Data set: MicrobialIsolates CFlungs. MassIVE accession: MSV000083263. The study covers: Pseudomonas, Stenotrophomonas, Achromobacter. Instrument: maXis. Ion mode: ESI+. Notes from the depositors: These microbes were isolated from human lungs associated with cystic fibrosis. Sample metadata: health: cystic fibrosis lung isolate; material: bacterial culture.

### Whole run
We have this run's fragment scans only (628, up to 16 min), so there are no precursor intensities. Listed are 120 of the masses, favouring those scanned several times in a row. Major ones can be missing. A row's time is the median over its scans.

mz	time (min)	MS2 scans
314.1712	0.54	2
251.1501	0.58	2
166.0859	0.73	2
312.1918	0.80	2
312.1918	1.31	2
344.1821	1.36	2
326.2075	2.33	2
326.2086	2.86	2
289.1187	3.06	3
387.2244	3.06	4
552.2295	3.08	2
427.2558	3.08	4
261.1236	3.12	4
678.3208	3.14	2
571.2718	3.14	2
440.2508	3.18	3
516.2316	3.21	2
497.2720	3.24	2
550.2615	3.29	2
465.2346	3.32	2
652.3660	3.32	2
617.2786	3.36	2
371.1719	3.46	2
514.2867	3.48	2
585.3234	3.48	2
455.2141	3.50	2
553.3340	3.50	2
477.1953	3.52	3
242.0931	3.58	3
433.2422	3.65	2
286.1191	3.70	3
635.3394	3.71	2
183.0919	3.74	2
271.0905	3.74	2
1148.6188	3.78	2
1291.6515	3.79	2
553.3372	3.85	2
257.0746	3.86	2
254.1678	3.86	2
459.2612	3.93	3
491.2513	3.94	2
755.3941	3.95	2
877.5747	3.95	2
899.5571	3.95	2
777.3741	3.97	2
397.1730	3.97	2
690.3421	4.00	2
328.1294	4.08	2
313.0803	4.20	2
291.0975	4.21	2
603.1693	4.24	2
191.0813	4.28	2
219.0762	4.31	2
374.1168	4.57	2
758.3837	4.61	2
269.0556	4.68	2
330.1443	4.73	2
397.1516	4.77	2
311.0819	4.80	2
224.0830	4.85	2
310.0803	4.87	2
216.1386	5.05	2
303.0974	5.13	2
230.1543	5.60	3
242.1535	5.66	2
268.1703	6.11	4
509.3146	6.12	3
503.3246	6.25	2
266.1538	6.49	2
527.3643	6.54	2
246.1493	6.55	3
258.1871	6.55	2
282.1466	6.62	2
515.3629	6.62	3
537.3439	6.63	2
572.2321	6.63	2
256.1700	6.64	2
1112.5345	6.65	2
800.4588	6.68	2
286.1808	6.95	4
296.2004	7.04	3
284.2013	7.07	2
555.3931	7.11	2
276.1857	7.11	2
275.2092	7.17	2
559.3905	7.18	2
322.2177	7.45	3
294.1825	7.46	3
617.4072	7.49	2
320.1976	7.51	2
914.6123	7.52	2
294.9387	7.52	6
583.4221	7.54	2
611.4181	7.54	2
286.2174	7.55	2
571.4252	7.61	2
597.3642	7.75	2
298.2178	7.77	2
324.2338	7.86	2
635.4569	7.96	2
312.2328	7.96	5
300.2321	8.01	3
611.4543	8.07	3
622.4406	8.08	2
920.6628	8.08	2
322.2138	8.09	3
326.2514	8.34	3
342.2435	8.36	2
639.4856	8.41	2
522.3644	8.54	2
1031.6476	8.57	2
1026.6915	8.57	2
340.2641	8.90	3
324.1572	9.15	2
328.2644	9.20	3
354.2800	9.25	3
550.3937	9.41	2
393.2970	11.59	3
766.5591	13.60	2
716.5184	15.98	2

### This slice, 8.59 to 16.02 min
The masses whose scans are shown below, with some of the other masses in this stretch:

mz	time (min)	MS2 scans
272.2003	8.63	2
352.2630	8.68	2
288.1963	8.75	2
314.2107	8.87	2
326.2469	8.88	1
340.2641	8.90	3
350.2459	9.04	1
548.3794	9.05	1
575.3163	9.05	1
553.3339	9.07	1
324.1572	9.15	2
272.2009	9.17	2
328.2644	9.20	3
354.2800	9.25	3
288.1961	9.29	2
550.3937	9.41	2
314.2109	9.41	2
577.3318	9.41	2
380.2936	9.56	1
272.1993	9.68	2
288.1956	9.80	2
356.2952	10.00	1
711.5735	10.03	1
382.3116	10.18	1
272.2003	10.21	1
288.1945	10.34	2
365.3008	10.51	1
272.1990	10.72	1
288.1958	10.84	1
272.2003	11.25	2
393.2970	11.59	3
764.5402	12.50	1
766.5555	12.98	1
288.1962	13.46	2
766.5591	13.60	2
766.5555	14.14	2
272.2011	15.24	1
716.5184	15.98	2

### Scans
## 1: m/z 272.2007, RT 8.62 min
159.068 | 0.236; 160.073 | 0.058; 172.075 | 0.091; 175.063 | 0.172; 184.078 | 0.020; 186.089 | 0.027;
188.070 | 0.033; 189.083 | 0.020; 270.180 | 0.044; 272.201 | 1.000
Ion formula C18H26NO+; adduct and structure open. A better scan would help confirm this.

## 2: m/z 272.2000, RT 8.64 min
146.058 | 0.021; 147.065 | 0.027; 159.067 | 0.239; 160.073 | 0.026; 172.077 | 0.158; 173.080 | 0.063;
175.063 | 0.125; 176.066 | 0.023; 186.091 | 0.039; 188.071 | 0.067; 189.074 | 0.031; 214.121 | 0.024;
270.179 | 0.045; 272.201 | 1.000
[M+H]+ of C18H25NO; a weak lead is 2-Nonylquinolin-4(1h)-One, CCCCCCCCCc1cc(=O)c2ccccc2[nH]1 or something close to it.

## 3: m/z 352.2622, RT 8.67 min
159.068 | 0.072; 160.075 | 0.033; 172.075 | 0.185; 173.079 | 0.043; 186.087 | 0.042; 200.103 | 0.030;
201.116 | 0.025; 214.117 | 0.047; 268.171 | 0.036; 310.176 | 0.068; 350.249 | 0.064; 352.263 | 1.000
Assigned ions: 268.171 C18H22NO+, 172.075 C11H10NO+, 160.075 C10H10NO+. [M+H]+ of C24H33NO; a weak lead is 2-pentadeca-6,9-dienyl-1H-quinolin-4-one, CCCCCC=CCC=CCCCCCc1cc(=O)c2ccccc2[nH]1 or something close to it. Likely class: Quinolines and derivatives.

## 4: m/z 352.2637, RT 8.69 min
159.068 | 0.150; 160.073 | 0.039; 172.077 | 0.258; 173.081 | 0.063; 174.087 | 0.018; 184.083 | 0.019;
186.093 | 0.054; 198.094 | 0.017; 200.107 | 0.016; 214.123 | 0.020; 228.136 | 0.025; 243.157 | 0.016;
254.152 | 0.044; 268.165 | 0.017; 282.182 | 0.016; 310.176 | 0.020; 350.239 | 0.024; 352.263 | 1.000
Candidate ion formulas, none certain: C24H34NO+, score 0.77. The first would be C24H33NO as [M+H]+.

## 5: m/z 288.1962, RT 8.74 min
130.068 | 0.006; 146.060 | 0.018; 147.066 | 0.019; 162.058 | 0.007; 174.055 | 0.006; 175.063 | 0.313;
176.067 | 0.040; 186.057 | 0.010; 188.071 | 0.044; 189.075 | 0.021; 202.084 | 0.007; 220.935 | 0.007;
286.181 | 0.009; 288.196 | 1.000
Ion formula C18H26NO2+; adduct and structure open. Likely class: Quinolines and derivatives.

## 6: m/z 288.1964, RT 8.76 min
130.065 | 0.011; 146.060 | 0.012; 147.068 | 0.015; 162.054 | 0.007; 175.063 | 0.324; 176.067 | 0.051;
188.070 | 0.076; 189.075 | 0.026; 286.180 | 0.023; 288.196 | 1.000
Ion formula C18H26NO2+; adduct and structure open. Likely class: Quinolines and derivatives.

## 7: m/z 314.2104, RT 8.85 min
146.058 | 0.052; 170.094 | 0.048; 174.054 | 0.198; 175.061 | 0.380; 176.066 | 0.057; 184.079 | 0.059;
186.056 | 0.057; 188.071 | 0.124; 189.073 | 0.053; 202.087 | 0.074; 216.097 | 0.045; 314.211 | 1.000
Ion formula C20H28NO2+; adduct and structure open. A better scan would help confirm this.

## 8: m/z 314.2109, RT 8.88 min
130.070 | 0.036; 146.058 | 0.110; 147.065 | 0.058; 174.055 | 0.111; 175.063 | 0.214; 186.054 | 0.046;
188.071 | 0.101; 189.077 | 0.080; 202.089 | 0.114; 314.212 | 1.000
Ion C20H28NO2+, likely [M+H]+ of C20H27NO2; structure open. Likely class: Quinolines and derivatives.
Possible structures for C20H27NO2 [M+H]+ (probability): CCCCCCCCC=CCc1[nH]c2ccccc2c(=O)c1O (in silico), p=0.15 | 1-hydroxy-2-[(Z)-undec-4-enyl]quinolin-4-one, CCCCCCC=CCCCc1cc(=O)c2ccccc2n1O, p=0.08 | other, p=0.77

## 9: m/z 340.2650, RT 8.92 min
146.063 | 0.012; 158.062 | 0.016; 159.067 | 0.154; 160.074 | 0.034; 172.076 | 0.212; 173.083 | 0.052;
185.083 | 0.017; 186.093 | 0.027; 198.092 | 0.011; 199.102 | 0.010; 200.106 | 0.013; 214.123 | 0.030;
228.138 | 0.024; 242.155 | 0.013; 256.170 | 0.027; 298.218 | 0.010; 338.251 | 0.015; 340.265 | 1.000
Assigned product ions: 256.170 C17H22NO+, 242.155 C16H20NO+, 228.138 C15H18NO+, 214.123 C14H16NO+, 200.106 C13H14NO+, 172.076 C11H10NO+. Ion C23H34NO+, likely [M+H]+ of C23H33NO; structure open.
Possible structures for C23H33NO [M+H]+ (probability): CCCCC=CCCCCCCCCc1cc(=O)c2ccccc2[nH]1 (in silico), p=0.14 | other, p=0.86

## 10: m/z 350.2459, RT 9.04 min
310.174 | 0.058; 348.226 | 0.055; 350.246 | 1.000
Ion formula C22H33NNaO+; adduct and structure open. Another ion of the same compound would help confirm this.

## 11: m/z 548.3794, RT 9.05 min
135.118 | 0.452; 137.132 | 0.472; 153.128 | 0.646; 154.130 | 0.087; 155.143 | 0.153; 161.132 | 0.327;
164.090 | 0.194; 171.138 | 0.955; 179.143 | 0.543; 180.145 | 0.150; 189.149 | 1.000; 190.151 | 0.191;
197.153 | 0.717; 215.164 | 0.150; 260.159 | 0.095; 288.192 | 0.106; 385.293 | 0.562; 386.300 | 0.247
Ion C28H54NO9+, likely [M+NH4]+ of C28H50O9; structure open. Likely class: Fatty Acyls.
Possible structures for C28H50O9 [M+NH4]+ (probability): CCCCCCC=CCC(CC(=O)OC(CCCCCCC)CC(=O)O)OC1OC(C)C(O)C(O)C1O, p=0.29 | CCCCCCC=CCC(CC(=O)O)OC(=O)CC(CCCCCCC)OC1OC(C)C(O)C(O)C1O (in silico), p=0.04 | other, p=0.67

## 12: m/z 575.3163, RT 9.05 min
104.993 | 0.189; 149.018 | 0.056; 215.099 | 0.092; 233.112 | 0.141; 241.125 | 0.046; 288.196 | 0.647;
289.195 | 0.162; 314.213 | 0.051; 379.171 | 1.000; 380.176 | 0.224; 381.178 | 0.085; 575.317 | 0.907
Comes out with scan 11, and together they fit one molecule, C28H50O9, as [M+NH4]+ there and [M+2Na-H]+ here. From this scan alone: Candidate ion formulas, none certain: C31H47N2O6S+, score 0.10.

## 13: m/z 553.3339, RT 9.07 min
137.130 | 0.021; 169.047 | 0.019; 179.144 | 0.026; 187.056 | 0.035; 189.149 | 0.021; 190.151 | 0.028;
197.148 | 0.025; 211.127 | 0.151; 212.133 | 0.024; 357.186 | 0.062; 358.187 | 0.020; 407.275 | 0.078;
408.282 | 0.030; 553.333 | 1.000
Comes out with scan 11, and together they fit one molecule, C28H50O9, as [M+NH4]+ there and [M+Na]+ here. The ion is then C28H50NaO9+.

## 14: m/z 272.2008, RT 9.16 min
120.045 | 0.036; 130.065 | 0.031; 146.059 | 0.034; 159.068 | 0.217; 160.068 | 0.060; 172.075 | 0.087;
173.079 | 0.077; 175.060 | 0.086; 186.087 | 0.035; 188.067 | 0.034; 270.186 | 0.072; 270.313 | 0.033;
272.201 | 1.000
Likely 2-Nonylquinolin-4(1h)-One, CCCCCCCCCc1cc(=O)c2ccccc2[nH]1 or a close isomer (C18H25NO, [M+H]+).
Possible structures for C18H25NO [M+H]+ (probability): 2-Nonylquinolin-4(1h)-One, CCCCCCCCCc1cc(=O)c2ccccc2[nH]1, p=0.30 | 3-methyl-2-octyl-1H-quinolin-4-one, CCCCCCCCc1[nH]c2ccccc2c(=O)c1C, p=0.04 | other, p=0.66

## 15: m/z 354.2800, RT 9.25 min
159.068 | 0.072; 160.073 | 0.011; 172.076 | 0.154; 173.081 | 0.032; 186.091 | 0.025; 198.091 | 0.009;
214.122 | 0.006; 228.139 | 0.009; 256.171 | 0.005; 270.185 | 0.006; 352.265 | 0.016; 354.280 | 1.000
Ion C24H36NO+, likely [M+H]+ of C24H35NO; structure open. Likely class: Quinolines and derivatives.
Possible structures for C24H35NO [M+H]+ (probability): CCCCCCCCC=CCCCCCc1cc(=O)c2ccccc2[nH]1 (in silico), p=0.12 | other, p=0.88

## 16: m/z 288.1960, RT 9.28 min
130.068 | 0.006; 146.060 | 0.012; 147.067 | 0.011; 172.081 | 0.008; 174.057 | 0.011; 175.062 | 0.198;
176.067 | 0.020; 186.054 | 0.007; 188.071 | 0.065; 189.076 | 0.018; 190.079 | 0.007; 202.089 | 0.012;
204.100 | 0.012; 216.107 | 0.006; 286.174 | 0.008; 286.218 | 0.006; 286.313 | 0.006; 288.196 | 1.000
Candidate ion formulas, none certain: C18H26NO2+, score 0.77. The first would be C18H25NO2 as [M+H]+. If C18H26NO2+: assigned ions: 204.100 C12H14NO2+, 188.071 C11H10NO2+, 146.060 C9H8NO+.

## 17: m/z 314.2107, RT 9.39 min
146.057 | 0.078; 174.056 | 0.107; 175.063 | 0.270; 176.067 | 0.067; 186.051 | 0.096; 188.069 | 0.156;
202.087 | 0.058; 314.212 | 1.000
Ion C20H28NO2+, likely [M+H]+ of C20H27NO2; structure open. Likely class: Quinolines and derivatives.
Possible structures for C20H27NO2 [M+H]+ (probability): CCCCCCCCC=CCc1[nH]c2ccccc2c(=O)c1O (in silico), p=0.15 | 1-hydroxy-2-[(Z)-undec-4-enyl]quinolin-4-one, CCCCCCC=CCCCc1cc(=O)c2ccccc2n1O, p=0.08 | other, p=0.77

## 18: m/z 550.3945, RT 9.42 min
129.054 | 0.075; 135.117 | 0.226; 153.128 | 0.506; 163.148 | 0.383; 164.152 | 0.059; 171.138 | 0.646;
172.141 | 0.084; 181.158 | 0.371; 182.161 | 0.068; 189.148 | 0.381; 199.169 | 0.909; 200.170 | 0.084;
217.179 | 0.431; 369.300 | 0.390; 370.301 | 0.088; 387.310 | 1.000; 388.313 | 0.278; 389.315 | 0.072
Fragments: 387.310 C22H43O5+, 199.169 C12H23O2+. [M+NH4]+ of C28H52O9; a weak lead is CCCCCCCCCCCC(CC(=O)OC(CCCCC)CC(=O)O)OC1OC(C)C(O)C(O)C1O or something close to it. Likely class: Fatty Acyls.

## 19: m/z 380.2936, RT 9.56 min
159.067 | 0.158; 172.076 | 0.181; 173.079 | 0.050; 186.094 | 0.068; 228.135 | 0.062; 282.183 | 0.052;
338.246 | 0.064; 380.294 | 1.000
Precursor loses C3H6 to 338.246. Best ion formula, uncertain: C26H38NO+.
Possible structures for C26H37NO [M+H]+ (probability): CCCCCC=CCC=CCCCCCCCc1cc(=O)c2ccccc2[nH]1 (in silico), p=0.19 | other, p=0.81

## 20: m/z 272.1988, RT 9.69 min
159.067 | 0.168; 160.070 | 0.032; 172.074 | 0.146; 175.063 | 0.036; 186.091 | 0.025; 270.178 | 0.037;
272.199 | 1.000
Assigned product ions: 186.091 C12H12NO+, 172.074 C11H10NO+. Ion C18H26NO+, likely [M+H]+ of C18H25NO; structure open.
Possible structures for C18H25NO [M+H]+ (probability): 2-Nonylquinolin-4(1h)-One, CCCCCCCCCc1cc(=O)c2ccccc2[nH]1, p=0.10 | other, p=0.90

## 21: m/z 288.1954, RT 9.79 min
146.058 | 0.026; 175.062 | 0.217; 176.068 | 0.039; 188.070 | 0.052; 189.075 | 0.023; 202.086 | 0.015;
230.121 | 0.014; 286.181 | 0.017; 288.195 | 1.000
Assigned ions: 202.086 C12H12NO2+, 188.070 C11H10NO2+. Ion formula C18H26NO2+; adduct and structure open. Likely class: Quinolines and derivatives.

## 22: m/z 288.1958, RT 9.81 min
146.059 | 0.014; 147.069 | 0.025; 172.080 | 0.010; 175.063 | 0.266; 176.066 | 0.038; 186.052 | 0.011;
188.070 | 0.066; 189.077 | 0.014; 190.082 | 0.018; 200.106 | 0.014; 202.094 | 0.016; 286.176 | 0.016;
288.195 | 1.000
Ion formula C18H26NO2+; adduct and structure open.

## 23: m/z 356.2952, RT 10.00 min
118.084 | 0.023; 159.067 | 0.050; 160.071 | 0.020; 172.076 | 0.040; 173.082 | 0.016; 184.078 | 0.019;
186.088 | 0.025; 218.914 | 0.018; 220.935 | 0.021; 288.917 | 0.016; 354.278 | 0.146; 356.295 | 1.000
Best ion formula, uncertain: C24H38NO+.

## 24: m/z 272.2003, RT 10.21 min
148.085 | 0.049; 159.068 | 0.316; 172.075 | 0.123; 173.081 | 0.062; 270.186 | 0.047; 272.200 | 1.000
Best ion formula, uncertain: C18H26NO+.

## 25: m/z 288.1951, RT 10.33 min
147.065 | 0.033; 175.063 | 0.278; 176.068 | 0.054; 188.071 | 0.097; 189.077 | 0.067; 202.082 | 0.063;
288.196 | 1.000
Ion formula C18H26NO2+; adduct and structure open. Likely class: Quinolines and derivatives.

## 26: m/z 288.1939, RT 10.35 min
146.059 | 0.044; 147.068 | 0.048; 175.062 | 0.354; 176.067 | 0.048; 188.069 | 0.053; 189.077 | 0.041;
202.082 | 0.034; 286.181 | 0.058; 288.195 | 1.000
Ion formula C18H26NO2+; adduct and structure open. Likely class: Quinolines and derivatives.

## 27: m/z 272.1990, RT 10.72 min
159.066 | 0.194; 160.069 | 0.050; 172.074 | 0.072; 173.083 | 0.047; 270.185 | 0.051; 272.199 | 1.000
Ion C18H26NO+, likely [M+H]+ of C18H25NO; structure open.

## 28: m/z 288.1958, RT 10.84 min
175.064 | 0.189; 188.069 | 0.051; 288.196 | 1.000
Ion formula C18H26NO2+; adduct and structure open. Likely class: Quinolines and derivatives.

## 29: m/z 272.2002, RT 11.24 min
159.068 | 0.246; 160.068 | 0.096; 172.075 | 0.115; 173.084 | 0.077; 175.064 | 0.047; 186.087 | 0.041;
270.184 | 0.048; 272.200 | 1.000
Likely 2-Nonylquinolin-4(1h)-One, CCCCCCCCCc1cc(=O)c2ccccc2[nH]1 or a close isomer (C18H25NO, [M+H]+). Likely class: Quinolines and derivatives.
Possible structures for C18H25NO [M+H]+ (probability): 2-Nonylquinolin-4(1h)-One, CCCCCCCCCc1cc(=O)c2ccccc2[nH]1, p=0.32 | 3-methyl-2-octyl-1H-quinolin-4-one, CCCCCCCCc1[nH]c2ccccc2c(=O)c1C, p=0.04 | other, p=0.64

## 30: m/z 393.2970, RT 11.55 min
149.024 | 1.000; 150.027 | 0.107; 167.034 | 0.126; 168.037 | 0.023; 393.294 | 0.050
Ion C22H42NaO4+, likely [M+Na]+ of C22H42O4; structure open.

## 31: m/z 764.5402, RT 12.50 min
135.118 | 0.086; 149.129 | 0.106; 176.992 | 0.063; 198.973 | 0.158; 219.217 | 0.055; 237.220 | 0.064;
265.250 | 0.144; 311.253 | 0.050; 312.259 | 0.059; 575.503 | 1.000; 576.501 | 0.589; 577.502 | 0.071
Fragments: 577.502 C33H69O7+, 575.503 C37H67O4+, 237.220 C16H29O+. Ion C40H79NO10P+, likely [M+NH4]+ of C40H75O10P; structure open. Likely class: Glycerophospholipids.

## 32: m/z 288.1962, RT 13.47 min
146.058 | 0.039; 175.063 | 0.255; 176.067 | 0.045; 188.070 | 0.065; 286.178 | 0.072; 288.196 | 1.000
Ion formula C18H26NO2+; adduct and structure open. Likely class: Quinolines and derivatives.

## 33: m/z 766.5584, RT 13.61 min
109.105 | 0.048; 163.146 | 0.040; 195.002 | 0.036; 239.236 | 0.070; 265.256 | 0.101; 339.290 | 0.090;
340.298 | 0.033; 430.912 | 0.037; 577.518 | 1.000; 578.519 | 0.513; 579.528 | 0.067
Level 3: PG 34:1 | C40H77O10P | [M+NH4]+.

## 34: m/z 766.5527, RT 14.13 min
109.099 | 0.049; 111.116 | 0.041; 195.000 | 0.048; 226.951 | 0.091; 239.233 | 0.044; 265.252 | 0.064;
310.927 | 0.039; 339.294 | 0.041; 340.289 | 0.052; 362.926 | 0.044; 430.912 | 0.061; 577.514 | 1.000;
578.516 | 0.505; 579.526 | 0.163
Ion formula C40H81NO10P+; adduct and structure open. Likely class: Glycerophospholipids.

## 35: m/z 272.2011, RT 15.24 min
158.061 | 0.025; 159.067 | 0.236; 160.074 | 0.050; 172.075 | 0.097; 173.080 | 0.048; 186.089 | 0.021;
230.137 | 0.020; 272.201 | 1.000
Likely 2-Nonylquinolin-4(1h)-One, CCCCCCCCCc1cc(=O)c2ccccc2[nH]1 or a close isomer (C18H25NO, [M+H]+). Likely class: Quinolines and derivatives.
Possible structures for C18H25NO [M+H]+ (probability): 2-Nonylquinolin-4(1h)-One, CCCCCCCCCc1cc(=O)c2ccccc2[nH]1, p=0.31 | 3-methyl-2-octyl-1H-quinolin-4-one, CCCCCCCCc1[nH]c2ccccc2c(=O)c1C, p=0.04 | other, p=0.65

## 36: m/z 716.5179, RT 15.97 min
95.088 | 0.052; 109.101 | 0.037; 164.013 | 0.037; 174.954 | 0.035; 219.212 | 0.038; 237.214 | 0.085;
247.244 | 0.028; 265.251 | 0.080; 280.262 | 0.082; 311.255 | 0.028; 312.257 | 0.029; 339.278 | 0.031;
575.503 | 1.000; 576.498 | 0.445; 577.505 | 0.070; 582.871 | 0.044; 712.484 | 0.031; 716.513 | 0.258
Assigned product ions: 576.498 C36H66NO4+, 575.503 C37H67O4+. Ion C39H75NO8P+, likely [M+H]+ of C39H74NO8P; structure open. Likely class: Glycerophospholipids.

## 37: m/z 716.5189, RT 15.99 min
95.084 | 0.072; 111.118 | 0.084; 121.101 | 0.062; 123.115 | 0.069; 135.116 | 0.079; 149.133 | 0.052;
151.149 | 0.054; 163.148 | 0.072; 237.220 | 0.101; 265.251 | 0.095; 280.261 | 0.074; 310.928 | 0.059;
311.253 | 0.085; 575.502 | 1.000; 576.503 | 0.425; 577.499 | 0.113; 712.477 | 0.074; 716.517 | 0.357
Peaks explained: 575.502 C37H67O4+, 237.220 C16H29O+. Likely the lipid PE 34:2 (C39H74NO8P, [M+H]+).

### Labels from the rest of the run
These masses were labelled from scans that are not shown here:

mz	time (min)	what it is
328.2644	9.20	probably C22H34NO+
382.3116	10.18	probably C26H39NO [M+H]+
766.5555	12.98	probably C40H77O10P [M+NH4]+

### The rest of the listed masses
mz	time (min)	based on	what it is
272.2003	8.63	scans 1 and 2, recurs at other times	tentatively 2-Nonylquinolin-4(1h)-One or an isomer, C18H25NO [M+H]+ (perhaps background, or a peak's tail)
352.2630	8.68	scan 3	tentatively 2-pentadeca-6,9-dienyl-1H-quinolin-4-one or an isomer, C24H33NO [M+H]+
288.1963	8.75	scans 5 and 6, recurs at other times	C18H26NO2+ (perhaps background, or a peak's tail)
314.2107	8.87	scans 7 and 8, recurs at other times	probably C20H27NO2 [M+H]+ (perhaps background, or a peak's tail)
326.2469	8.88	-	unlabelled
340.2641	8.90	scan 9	probably C23H33NO [M+H]+
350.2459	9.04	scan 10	probably C22H33NNaO+
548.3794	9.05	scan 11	probably C28H50O9 [M+NH4]+
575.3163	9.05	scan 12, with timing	probably [M+2Na-H]+ of the molecule that gives 548.3794 (C28H50O9)
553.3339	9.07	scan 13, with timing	probably [M+Na]+ of the molecule that gives 548.3794 (C28H50O9)
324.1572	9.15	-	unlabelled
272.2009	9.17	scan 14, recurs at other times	likely 2-Nonylquinolin-4(1h)-One or an isomer, C18H25NO [M+H]+ (perhaps background, or a peak's tail)
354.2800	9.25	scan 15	probably C24H35NO [M+H]+
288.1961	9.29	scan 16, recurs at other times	unlabelled (perhaps background, or a peak's tail)
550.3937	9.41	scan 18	tentatively CCCCCCCCCCCC(CC(=O)OC(CCCCC)CC(=O)O)OC1OC(C)C(O)C(O)C1O or an isomer, C28H52O9 [M+NH4]+
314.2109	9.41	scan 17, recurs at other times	probably C20H27NO2 [M+H]+ (perhaps background, or a peak's tail)
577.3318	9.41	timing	probably [M+2Na-H]+ of the molecule that gives 550.3937 (C28H52O9)
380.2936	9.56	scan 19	tentatively C26H38NO+
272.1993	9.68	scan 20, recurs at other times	probably C18H25NO [M+H]+ (perhaps background, or a peak's tail)
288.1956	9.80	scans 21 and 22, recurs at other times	C18H26NO2+ (perhaps background, or a peak's tail)
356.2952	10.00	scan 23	tentatively C24H38NO+
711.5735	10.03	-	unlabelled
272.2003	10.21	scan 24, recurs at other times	tentatively C18H26NO+ (perhaps background, or a peak's tail)
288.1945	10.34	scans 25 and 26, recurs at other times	C18H26NO2+ (perhaps background, or a peak's tail)
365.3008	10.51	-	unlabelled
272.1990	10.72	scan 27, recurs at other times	probably C18H25NO [M+H]+ (perhaps background, or a peak's tail)
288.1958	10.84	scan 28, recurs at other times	C18H26NO2+ (perhaps background, or a peak's tail)
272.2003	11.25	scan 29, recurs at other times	likely 2-Nonylquinolin-4(1h)-One or an isomer, C18H25NO [M+H]+ (perhaps background, or a peak's tail)
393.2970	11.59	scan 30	probably C22H42O4 [M+Na]+
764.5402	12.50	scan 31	probably C40H75O10P [M+NH4]+
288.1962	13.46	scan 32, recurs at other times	C18H26NO2+ (perhaps background, or a peak's tail)
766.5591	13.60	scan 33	PG 34:1 or its isomer BMP, C40H77O10P [M+NH4]+
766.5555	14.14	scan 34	C40H81NO10P+
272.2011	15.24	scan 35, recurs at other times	likely 2-Nonylquinolin-4(1h)-One or an isomer, C18H25NO [M+H]+ (perhaps background, or a peak's tail)
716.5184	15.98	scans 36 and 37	likely PE 34:2, C39H74NO8P [M+H]+

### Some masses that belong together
- At 9.05 min, 3 masses probably come from one molecule, C28H50O9: 548.3794 [M+NH4]+, 553.3339 [M+Na]+ and 575.3163 [M+2Na-H]+.
- At 9.41 min, 2 masses probably come from one molecule, tentatively CCCCCCCCCCCC(CC(=O)OC(CCCCC)CC(=O)O)OC1OC(C)C(O)C(O)C1O or an isomer (C28H52O9): 550.3937 [M+NH4]+ and 577.3318 [M+2Na-H]+.